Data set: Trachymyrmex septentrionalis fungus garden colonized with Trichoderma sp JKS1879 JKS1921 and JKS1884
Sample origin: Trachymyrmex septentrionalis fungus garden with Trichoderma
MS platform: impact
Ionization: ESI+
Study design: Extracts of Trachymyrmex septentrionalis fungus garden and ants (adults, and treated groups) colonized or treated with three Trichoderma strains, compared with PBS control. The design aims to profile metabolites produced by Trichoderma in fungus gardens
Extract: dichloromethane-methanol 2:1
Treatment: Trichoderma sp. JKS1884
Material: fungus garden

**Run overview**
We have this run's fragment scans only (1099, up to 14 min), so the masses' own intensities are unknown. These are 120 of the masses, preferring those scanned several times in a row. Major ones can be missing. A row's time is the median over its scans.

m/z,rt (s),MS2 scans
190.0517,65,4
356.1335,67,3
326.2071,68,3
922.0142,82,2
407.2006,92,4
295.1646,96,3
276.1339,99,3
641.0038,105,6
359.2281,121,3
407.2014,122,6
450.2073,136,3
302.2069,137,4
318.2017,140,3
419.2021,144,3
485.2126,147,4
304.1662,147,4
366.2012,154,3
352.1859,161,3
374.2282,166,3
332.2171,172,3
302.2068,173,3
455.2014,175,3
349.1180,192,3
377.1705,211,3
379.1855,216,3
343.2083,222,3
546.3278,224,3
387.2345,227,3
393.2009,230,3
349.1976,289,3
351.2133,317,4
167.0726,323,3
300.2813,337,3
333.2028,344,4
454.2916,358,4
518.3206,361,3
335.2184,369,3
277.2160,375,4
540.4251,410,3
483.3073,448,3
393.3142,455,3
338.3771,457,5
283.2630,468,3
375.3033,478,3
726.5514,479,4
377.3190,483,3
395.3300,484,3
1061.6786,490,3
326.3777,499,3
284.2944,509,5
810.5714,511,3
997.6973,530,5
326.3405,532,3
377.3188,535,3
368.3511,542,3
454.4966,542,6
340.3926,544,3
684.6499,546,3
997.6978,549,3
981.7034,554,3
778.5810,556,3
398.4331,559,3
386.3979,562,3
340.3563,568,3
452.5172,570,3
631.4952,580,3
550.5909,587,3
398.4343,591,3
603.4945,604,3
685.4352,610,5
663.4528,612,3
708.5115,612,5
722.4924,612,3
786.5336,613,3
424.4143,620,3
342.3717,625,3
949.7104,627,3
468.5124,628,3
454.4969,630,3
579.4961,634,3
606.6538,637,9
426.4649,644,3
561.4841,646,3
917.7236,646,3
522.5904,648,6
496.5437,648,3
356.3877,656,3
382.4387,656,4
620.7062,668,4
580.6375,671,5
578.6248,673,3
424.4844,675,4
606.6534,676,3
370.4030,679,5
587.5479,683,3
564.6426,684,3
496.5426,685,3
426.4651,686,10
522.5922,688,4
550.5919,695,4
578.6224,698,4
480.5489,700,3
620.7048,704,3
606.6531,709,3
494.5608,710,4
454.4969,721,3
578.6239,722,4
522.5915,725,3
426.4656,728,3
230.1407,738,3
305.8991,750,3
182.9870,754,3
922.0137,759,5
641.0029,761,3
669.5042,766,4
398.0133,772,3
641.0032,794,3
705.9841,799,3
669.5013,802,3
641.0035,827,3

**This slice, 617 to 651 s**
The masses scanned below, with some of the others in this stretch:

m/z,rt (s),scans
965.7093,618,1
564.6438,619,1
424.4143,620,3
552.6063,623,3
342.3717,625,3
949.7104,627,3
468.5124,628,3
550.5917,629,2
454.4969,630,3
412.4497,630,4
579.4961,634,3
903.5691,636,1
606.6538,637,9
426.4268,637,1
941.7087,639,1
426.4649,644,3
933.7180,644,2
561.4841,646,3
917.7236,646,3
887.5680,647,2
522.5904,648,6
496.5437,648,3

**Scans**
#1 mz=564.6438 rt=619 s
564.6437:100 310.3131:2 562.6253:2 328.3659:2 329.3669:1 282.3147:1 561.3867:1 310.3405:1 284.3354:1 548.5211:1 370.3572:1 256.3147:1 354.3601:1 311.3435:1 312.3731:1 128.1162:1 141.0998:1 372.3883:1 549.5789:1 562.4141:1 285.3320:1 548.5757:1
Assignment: Tentative composition C39H82N+.

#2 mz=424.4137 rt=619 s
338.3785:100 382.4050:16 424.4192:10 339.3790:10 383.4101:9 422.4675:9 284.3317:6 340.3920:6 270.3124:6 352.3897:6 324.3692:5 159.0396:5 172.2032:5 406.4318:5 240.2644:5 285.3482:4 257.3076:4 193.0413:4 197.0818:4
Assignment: Tentative composition C27H54NO2+. A better scan would help confirm this. (p = 0.77).
Assigned peaks:
284.3317: C19H42N+
338.3785: C23H48N+ (C4H6O2 lost)
382.4050: C25H52NO+ (C2H2O lost)
424.4192: precursor

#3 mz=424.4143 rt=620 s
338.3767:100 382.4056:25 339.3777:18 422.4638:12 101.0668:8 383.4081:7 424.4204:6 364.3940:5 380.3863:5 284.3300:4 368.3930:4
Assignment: Tentative composition C27H54NO2+. A better scan would help confirm this.

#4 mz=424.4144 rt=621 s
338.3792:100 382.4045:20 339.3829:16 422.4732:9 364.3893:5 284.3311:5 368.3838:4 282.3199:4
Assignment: Tentative composition C27H54NO2+. A better scan would help confirm this. (p = 0.77).
Assigned peaks:
284.3311: C19H42N+
338.3792: C23H48N+ (C4H6O2 lost)
382.4045: C25H52NO+ (C2H2O lost)

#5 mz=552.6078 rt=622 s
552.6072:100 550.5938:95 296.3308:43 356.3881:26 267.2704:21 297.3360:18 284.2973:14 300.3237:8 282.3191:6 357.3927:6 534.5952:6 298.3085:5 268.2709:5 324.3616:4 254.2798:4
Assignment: Tentative composition C37H78NO+.

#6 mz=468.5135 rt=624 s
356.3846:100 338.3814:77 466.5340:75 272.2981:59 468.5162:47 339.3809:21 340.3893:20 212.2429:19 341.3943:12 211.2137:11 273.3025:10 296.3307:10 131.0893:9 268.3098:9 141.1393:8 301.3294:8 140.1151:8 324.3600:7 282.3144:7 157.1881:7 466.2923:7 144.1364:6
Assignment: Tentative composition C31H66NO+. Some main peaks are unassigned, so the spectrum may be mixed.

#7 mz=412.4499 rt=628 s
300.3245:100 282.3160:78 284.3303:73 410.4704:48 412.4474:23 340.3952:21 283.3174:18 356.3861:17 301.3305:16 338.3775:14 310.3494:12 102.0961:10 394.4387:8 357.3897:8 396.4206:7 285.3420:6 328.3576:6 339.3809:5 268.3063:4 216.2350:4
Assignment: Tentative composition C27H58NO+. A better scan would help confirm this.

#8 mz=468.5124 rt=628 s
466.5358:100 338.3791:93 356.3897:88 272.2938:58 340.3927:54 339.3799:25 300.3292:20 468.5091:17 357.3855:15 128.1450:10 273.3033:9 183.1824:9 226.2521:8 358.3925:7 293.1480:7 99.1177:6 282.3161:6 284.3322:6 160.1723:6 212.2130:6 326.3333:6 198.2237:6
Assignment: Tentative composition C31H66NO+.

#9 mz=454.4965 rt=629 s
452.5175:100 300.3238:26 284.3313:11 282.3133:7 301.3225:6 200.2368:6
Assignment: Tentative composition C30H64NO+. A better scan would help confirm this. Some main peaks are unassigned, so the spectrum may be mixed.

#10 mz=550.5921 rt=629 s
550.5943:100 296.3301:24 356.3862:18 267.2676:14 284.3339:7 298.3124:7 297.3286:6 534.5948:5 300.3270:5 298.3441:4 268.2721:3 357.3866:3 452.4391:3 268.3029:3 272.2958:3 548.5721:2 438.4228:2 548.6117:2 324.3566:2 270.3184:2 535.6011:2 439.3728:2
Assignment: Tentative composition C37H76NO+. A better scan would help confirm this.

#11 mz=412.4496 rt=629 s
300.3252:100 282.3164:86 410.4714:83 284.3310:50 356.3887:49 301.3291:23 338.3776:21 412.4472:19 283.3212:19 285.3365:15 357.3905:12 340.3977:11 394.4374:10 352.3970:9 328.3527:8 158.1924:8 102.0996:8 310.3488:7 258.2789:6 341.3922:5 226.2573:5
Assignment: Tentative composition C27H58NO+. A better scan would help confirm this.

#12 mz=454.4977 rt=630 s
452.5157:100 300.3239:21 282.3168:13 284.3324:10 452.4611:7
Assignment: Tentative composition C30H64NO+. A better scan would help confirm this. Some main peaks are unassigned, so the spectrum may be mixed.

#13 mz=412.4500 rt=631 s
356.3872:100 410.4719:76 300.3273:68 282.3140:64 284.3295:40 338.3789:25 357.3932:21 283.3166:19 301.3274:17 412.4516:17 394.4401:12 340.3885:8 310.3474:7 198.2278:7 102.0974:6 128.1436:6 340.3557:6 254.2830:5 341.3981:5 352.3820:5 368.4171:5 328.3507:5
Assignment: Tentative composition C27H58NO+. A better scan would help confirm this.

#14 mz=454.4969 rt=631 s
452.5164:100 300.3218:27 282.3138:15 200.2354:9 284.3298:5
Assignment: Tentative composition C30H64NO+. A better scan would help confirm this. Some main peaks are unassigned, so the spectrum may be mixed.

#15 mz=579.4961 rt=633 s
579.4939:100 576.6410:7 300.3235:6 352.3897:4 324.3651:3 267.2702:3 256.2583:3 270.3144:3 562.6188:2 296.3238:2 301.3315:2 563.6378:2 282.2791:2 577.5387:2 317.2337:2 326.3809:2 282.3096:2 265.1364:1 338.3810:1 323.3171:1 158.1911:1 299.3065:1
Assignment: Ion formula C34H68NaO5+; adduct and structure open. This ion alone may not settle the call.

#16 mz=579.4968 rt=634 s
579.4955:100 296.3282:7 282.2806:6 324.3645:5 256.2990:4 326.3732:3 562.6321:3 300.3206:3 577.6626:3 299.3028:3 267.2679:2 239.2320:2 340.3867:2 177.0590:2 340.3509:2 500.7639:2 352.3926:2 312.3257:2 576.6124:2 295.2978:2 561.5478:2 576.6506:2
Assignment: Tentative composition C34H68NaO5+. This ion alone may not settle the call.

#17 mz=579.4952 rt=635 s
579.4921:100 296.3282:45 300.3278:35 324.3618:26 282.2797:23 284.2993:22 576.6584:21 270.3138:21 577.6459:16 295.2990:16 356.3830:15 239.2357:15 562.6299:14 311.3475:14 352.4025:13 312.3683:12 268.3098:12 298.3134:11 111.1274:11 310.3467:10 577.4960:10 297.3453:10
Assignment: Tentative composition C34H68NaO5+. This ion alone may not settle the call.

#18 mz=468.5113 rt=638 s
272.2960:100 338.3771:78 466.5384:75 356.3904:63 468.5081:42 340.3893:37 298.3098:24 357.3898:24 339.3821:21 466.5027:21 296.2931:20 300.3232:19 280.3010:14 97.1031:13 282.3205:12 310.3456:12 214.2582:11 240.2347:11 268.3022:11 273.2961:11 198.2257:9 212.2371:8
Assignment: Ion formula C31H66NO+; adduct and structure open. A better scan would help confirm this.

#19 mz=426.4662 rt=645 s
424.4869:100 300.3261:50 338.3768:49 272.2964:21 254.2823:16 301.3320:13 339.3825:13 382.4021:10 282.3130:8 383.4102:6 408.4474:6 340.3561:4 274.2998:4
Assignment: Tentative composition C28H60NO+. The call may need more than this one scan.

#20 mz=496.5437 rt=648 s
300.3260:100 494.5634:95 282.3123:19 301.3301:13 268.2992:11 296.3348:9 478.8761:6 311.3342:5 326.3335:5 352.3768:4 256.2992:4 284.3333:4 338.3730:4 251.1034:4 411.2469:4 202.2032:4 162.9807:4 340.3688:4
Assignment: Tentative composition C33H70NO+. A better scan would help confirm this.

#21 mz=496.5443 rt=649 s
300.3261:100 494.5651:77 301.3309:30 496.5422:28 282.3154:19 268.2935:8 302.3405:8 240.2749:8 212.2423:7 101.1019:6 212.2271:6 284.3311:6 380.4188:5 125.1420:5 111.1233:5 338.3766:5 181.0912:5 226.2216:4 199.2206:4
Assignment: Tentative composition C33H70NO+. A better scan would help confirm this. (p = 0.89).
Assigned peaks:
282.3154: C19H40N+
284.3311: C19H42N+
300.3261: C19H42NO+
496.5422: precursor

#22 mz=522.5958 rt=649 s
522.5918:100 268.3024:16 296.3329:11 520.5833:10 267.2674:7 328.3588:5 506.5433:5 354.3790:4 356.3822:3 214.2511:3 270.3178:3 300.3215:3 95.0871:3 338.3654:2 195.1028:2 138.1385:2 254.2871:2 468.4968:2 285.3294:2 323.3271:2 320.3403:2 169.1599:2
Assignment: Fragments with one fitting formula: 95.0871 C7H11+. Candidate ion formulas, none certain: C36H76N+ 0.44.

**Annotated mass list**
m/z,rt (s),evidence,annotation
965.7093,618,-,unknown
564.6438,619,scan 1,tentatively C39H82N+
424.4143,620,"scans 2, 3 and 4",tentatively C27H54NO2+
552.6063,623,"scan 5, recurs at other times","tentatively C37H78NO+ (perhaps background, or a peak's tail)"
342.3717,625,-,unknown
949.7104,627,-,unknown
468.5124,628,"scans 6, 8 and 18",tentatively C31H66NO+ (the spectrum may be mixed)
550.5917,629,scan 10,tentatively C37H76NO+
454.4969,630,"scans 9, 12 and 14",tentatively C30H64NO+ (the spectrum may be mixed)
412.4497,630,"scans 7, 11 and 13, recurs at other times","tentatively C27H58NO+ (perhaps background, or a peak's tail)"
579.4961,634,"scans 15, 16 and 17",probably C34H68NaO5+
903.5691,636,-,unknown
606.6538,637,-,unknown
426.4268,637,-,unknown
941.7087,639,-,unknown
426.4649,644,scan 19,tentatively C28H60NO+
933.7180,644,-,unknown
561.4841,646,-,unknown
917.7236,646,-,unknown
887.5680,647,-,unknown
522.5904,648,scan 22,unknown
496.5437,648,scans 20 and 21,tentatively C33H70NO+